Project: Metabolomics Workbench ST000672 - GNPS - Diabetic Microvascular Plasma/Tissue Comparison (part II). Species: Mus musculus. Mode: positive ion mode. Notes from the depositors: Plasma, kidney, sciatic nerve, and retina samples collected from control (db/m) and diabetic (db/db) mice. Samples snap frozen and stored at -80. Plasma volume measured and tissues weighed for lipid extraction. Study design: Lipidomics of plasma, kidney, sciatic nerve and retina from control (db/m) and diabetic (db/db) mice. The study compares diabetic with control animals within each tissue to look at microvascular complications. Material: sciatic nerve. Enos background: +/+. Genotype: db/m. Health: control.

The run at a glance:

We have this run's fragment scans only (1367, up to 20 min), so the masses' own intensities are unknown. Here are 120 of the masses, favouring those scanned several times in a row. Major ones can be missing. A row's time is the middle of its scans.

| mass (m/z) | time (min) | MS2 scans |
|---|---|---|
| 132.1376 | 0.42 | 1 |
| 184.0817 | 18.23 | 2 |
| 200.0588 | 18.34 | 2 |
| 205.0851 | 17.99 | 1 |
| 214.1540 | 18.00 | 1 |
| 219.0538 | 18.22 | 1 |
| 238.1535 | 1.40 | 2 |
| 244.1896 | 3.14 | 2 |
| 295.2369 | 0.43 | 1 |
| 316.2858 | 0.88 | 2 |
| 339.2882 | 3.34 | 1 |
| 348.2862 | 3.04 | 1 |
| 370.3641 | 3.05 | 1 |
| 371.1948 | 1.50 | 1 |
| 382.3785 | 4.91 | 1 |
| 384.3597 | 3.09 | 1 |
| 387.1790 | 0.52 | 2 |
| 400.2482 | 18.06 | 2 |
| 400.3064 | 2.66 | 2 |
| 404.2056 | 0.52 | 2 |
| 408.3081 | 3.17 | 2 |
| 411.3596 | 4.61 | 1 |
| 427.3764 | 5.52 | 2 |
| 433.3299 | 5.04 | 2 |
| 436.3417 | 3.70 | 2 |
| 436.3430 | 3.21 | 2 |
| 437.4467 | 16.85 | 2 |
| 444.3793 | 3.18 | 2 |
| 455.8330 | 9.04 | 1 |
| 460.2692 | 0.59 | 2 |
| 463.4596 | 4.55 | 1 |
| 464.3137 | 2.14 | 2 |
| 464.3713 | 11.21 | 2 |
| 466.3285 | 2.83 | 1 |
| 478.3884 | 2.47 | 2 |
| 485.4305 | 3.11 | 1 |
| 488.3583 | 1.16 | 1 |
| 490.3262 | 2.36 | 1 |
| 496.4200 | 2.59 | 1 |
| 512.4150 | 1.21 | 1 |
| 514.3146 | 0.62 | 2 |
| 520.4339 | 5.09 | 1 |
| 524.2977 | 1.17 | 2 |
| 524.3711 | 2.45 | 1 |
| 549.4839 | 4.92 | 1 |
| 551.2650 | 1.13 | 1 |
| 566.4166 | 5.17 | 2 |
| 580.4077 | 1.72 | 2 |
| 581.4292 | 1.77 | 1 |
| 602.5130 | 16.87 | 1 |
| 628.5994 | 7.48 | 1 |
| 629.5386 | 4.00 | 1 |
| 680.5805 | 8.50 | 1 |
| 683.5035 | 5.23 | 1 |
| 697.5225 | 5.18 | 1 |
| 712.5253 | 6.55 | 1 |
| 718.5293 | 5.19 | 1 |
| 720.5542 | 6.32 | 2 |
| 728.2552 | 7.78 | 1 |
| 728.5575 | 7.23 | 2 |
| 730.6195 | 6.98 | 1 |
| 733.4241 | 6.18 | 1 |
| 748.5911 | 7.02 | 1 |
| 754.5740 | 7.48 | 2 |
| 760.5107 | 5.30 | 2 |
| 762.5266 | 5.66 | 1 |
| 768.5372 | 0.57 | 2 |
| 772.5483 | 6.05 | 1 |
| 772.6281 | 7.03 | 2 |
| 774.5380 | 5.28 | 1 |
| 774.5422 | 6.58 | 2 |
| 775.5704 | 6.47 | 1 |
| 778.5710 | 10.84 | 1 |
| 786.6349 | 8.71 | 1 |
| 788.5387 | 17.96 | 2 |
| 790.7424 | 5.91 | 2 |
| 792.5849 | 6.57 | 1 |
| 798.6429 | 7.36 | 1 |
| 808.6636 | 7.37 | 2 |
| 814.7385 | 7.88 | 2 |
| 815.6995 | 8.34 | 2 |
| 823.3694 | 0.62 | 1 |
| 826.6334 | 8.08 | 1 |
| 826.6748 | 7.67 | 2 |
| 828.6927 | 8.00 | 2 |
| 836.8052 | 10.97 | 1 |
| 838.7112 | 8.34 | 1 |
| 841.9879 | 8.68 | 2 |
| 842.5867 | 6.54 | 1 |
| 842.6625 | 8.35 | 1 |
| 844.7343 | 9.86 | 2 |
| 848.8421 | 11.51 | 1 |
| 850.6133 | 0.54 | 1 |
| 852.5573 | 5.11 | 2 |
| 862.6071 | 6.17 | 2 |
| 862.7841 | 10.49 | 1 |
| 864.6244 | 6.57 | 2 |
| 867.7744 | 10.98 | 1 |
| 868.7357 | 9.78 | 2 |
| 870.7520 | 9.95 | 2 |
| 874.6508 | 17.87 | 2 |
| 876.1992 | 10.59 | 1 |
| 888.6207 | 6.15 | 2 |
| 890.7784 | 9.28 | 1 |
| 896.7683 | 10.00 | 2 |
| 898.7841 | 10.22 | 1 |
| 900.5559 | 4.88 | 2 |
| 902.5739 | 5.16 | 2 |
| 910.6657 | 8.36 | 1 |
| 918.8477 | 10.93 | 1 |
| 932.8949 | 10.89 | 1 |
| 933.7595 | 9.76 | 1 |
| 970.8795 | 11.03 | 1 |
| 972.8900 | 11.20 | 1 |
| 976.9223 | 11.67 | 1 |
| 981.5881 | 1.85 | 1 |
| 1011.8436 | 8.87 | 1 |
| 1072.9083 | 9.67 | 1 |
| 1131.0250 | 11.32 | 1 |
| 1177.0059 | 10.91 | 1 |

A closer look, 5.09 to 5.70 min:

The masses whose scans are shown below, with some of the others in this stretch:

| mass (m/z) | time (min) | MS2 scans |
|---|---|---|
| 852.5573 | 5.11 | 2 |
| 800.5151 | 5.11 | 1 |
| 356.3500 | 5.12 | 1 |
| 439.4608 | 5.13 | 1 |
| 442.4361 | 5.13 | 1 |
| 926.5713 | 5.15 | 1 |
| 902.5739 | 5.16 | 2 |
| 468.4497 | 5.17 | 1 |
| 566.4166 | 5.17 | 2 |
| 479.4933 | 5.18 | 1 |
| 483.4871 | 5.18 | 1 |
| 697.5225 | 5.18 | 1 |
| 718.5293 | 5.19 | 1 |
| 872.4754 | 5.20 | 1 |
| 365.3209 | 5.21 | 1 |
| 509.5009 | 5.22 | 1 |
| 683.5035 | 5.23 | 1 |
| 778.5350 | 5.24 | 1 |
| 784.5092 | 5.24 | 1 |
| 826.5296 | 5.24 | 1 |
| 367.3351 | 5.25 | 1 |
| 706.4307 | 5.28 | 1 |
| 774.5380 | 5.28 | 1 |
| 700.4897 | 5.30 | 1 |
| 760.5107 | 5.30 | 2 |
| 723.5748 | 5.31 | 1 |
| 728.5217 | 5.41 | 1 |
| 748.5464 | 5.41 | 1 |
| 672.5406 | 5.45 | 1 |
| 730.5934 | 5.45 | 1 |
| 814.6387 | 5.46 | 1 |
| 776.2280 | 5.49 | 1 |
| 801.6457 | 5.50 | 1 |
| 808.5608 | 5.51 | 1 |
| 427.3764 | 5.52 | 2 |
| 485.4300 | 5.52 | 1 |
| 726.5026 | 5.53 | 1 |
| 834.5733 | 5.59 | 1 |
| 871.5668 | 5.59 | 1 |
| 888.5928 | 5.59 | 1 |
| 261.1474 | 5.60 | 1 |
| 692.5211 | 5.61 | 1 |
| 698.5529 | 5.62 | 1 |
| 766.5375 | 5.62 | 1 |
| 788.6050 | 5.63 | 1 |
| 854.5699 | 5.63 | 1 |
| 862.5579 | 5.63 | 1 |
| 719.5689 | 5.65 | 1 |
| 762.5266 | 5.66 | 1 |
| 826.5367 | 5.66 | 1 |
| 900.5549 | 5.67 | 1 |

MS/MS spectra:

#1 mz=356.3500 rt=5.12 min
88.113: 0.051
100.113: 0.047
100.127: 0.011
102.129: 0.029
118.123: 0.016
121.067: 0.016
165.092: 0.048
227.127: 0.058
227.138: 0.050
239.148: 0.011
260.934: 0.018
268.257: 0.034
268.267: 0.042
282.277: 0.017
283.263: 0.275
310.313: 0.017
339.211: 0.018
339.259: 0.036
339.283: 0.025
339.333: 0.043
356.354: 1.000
Probably FA 22:1, C22H42O2, as [M+NH4]+. This scan alone may not settle the call.
Annotated peaks: 282.277: C18H36NO+ (loss of C4H10O) | 283.263: C18H35O2+ (loss of C4H11N) | 356.354: precursor

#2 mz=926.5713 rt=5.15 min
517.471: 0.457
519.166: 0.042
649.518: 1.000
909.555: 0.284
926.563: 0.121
Tentative composition C49H85NO13P+. Likely class: Glycerophospholipids. This scan alone may not settle the call.

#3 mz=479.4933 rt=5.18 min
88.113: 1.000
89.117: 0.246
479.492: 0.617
Composition C31H63N2O+; not identified further. This scan alone may not settle the call.

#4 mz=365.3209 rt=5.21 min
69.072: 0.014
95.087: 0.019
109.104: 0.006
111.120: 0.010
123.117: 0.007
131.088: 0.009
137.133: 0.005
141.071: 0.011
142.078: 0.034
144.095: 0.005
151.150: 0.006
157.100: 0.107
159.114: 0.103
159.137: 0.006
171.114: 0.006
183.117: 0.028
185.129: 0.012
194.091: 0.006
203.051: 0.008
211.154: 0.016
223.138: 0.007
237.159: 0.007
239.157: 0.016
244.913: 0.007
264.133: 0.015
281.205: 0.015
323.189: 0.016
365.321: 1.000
Tentative composition C27H41+. This scan alone may not settle the call.

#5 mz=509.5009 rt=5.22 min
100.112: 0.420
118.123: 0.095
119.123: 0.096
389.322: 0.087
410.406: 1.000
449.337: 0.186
By mass alone: 118.123 C6H16NO+, 100.112 C6H14N+. Formula: undetermined. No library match.

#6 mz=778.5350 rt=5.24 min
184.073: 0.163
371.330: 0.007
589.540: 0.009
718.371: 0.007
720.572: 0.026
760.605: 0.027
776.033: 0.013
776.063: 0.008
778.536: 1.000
[M+H]+ of PC 36:6, C44H76NO8P (rule-based lipid annotation).
Annotated peaks: 184.073: C5H15NO4P+ | 371.330: C26H43O+ | 778.536: precursor

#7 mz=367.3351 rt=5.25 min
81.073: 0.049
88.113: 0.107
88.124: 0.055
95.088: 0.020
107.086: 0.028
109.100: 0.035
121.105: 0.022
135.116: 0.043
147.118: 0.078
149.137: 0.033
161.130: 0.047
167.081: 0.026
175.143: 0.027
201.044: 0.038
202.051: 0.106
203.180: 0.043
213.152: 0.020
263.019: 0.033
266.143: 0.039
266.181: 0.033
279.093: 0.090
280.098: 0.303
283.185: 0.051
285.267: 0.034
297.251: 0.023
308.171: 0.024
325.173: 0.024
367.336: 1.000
Tentative composition C27H43+. This scan alone may not settle the call.

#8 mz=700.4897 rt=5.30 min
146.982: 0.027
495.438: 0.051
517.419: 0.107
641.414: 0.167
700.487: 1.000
A weak lead: PC 28:0, C36H72NO8P, [M+Na]+.
Annotated peaks: 146.982: C2H5NaO4P+ | 641.414: C33H63NaO8P+ (loss of C3H9N) | 700.487: precursor

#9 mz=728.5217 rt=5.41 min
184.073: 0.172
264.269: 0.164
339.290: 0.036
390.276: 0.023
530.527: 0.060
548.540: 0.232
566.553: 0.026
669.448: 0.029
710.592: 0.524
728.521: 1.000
Tentative composition C40H75NO8P+. The call may need more than this one scan.
Annotated peaks: 184.073: C5H15NO4P+ | 264.269: C18H34N+ | 339.290: C21H39O3+ | 390.276: C20H41NO4P+ | 530.527: C36H68NO+ | 548.540: C36H70NO2+ | 566.553: C36H72NO3+ | 669.448: C37H66O8P+ (loss of C3H9N) | 728.521: precursor

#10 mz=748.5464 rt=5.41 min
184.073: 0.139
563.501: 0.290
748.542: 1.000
A weak lead: PS O-34:1, C40H78NO9P, [M+H]+. This scan alone may not settle the call.
Annotated peaks: 184.073: C5H15NO4P+ | 563.501: C36H67O4+ | 748.542: precursor

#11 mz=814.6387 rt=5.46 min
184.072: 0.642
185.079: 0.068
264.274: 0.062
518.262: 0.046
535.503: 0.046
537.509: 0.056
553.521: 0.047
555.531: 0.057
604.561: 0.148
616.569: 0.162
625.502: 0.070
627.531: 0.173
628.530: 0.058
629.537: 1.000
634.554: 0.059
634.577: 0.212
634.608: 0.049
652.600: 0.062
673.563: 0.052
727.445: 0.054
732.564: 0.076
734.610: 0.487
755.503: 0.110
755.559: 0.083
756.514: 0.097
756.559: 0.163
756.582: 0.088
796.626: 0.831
Precursor loses H2O to 796.626, C6H12O6 to 634.577. Formula: undetermined. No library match.

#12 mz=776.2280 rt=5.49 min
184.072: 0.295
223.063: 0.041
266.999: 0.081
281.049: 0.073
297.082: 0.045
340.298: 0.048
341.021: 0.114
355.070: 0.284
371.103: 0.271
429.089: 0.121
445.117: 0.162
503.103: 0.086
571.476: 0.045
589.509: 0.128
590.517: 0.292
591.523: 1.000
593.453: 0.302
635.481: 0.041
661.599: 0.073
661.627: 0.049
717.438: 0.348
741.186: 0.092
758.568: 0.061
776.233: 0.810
Likely siloxane background ion. This scan alone may not settle the call.

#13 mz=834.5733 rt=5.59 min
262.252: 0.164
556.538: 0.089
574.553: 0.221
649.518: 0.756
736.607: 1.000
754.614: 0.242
Probably SHexCer 38:2;O2, C44H83NO11S, as [M+H]+.
Annotated peaks: 262.252: C18H32N+ | 574.553: C38H72NO2+ | 736.607: C44H82NO7+ (loss of H2O4S) | 754.614: C44H84NO8+ (loss of SO3)

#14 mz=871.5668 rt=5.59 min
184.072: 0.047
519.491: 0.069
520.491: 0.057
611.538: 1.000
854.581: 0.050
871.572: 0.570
C47H84O12P+; most likely C47H83O12P as [M+H]+. No structure assigned. Likely class: Glycerophospholipids.
Annotated peaks: 611.538: C41H71O3+ | 871.572: precursor

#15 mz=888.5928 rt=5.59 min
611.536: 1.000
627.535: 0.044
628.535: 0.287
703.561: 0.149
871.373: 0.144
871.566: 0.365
Appears at about the same time as scan 14, and the two masses fit one molecule, C47H83O12P, as [M+H]+ there and [M+NH4]+ here. The ion is then C47H87NO12P+.
Annotated peaks: 611.536: C41H71O3+ | 627.535: C41H71O4+ | 703.561: C40H80O7P+ | 871.566: C47H84O12P+ (loss of NH3)

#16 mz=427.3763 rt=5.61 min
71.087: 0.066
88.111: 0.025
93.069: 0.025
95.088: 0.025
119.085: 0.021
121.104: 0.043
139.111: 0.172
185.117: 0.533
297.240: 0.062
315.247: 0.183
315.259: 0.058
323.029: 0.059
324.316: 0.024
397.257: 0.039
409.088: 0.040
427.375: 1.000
C26H51O4+; most likely C26H50O4 as [M+H]+. No structure assigned. Likely class: Fatty Acyls. This scan alone may not settle the call.
Annotated peaks: 93.069: C7H9+ | 119.085: C9H11+ | 139.111: C9H15O+ | 185.117: C10H17O3+ | 297.240: C18H33O3+ | 427.375: precursor

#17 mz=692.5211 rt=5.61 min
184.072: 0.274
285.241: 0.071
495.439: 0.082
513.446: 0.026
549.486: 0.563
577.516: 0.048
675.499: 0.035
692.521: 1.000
Tentative composition C37H75NO8P+.
Annotated peaks: 184.072: C5H15NO4P+ | 285.241: C17H33O3+ | 495.439: C31H59O4+ | 549.486: C35H65O4+ | 675.499: C37H72O8P+ (loss of NH3) | 692.521: precursor
Possible structures for C37H71O8P [M+NH4]+ (probability): CCCCCCCCC=CCCCCCCCC(=O)OC(COC(=O)CCCCCCCCCCCCC)COP(=O)(O)OCC (0.24) | other (0.76)

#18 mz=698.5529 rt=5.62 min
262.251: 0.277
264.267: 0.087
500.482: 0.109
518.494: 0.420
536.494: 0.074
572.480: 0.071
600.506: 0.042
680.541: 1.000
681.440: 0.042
A weak lead: HexCer 34:2;O2, C40H75NO8, [M+H]+.
Annotated peaks: 262.251: C18H32N+ | 264.267: C18H34N+ | 500.482: C34H62NO+ | 518.494: C34H64NO2+ | 680.541: C40H74NO7+ (loss of H2O)

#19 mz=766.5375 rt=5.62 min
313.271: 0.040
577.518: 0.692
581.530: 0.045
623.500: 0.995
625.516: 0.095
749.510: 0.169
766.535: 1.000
Tentative composition C43H77NO8P+.
Annotated peaks: 577.518: C37H69O4+ | 581.530: C40H69O2+ | 749.510: C43H74O8P+ (loss of NH3) | 766.535: precursor

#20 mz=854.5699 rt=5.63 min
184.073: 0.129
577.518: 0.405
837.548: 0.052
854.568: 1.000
Level 4: C43H85NO13P+.
Annotated peaks: 184.073: C5H15NO4P+ | 577.518: C37H69O4+ | 837.548: C43H82O13P+ (loss of NH3) | 854.568: precursor

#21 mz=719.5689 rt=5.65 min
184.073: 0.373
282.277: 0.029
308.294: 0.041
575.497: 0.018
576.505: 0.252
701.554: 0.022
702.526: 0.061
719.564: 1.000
Tentative composition C39H80N2O7P+.
Annotated peaks: 184.073: C5H15NO4P+ | 282.277: C18H36NO+ | 308.294: C20H38NO+ | 701.554: C39H78N2O6P+ (loss of H2O) | 719.564: precursor

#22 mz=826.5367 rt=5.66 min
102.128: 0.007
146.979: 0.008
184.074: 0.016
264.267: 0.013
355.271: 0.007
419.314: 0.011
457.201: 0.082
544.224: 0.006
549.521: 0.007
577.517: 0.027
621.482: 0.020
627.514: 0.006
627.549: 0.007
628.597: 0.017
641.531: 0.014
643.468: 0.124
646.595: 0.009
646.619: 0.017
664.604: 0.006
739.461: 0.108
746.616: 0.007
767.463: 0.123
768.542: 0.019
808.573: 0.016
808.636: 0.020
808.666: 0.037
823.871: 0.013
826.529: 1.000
C46H78NNaO8P+; most likely C46H78NO8P as [M+Na]+. No structure assigned. Likely class: Glycerophospholipids. This scan alone may not settle the call.
Annotated peaks: 102.128: C6H16N+ | 457.201: C22H34O8P+ | 646.595: C45H76NO+ | 664.604: C45H78NO2+ | 767.463: C43H69NaO8P+ (loss of C3H9N) | 826.529: precursor

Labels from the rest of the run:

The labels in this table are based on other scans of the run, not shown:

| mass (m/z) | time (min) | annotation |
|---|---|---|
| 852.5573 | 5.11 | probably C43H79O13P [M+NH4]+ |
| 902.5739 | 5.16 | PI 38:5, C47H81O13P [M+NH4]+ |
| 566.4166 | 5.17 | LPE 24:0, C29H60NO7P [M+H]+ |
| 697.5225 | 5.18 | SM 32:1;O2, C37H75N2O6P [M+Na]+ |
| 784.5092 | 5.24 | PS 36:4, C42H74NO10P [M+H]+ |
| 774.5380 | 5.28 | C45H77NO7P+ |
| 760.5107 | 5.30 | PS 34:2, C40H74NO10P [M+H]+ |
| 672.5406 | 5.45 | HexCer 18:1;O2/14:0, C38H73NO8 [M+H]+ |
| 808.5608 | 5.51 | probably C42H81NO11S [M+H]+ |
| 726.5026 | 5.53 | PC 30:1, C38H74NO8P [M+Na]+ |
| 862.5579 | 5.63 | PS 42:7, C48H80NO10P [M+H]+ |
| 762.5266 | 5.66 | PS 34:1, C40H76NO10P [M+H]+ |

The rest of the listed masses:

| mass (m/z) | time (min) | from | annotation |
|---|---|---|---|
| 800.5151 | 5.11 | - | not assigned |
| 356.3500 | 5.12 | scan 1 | likely FA 22:1, C22H42O2 [M+NH4]+ |
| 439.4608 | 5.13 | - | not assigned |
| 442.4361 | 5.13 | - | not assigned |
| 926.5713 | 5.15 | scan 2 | tentatively C49H85NO13P+ |
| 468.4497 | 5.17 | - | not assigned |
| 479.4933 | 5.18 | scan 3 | probably C31H63N2O+ |
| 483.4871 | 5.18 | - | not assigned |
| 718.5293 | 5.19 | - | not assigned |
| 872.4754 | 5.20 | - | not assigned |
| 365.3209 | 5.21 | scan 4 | tentatively C27H41+ |
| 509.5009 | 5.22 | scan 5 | not assigned |
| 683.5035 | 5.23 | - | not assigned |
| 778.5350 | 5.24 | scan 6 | PC 36:6, C44H76NO8P [M+H]+ |
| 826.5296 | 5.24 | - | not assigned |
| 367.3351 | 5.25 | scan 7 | tentatively C27H43+ |
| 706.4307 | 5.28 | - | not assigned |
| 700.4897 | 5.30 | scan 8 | tentatively PC 28:0, C36H72NO8P [M+Na]+ |
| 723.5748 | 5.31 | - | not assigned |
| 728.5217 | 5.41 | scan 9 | tentatively C40H75NO8P+ |
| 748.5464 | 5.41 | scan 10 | tentatively PS O-34:1, C40H78NO9P [M+H]+ |
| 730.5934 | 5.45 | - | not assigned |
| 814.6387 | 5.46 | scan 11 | not assigned |
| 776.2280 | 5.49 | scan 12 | probably a siloxane background ion |
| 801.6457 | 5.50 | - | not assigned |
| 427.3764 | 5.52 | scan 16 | probably C26H50O4 [M+H]+ |
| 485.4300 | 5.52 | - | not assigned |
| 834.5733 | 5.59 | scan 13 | likely SHexCer 38:2;O2, C44H83NO11S [M+H]+ |
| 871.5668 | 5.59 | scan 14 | probably C47H83O12P [M+H]+ |
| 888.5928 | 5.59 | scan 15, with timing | probably [M+NH4]+ of the molecule that gives 871.5668 (C47H83O12P) |
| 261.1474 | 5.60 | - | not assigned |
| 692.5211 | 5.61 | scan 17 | tentatively C37H75NO8P+ |
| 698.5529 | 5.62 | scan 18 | tentatively HexCer 34:2;O2, C40H75NO8 [M+H]+ |
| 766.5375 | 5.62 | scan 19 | tentatively C43H77NO8P+ |
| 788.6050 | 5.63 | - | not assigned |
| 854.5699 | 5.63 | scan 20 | C43H85NO13P+ |
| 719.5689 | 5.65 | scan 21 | tentatively C39H80N2O7P+ |
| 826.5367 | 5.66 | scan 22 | probably C46H78NO8P [M+Na]+ |
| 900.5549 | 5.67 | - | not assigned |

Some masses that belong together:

- At 5.59 min, 2 masses probably come from one molecule, C47H83O12P: 871.5668 [M+H]+ and 888.5928 [M+NH4]+.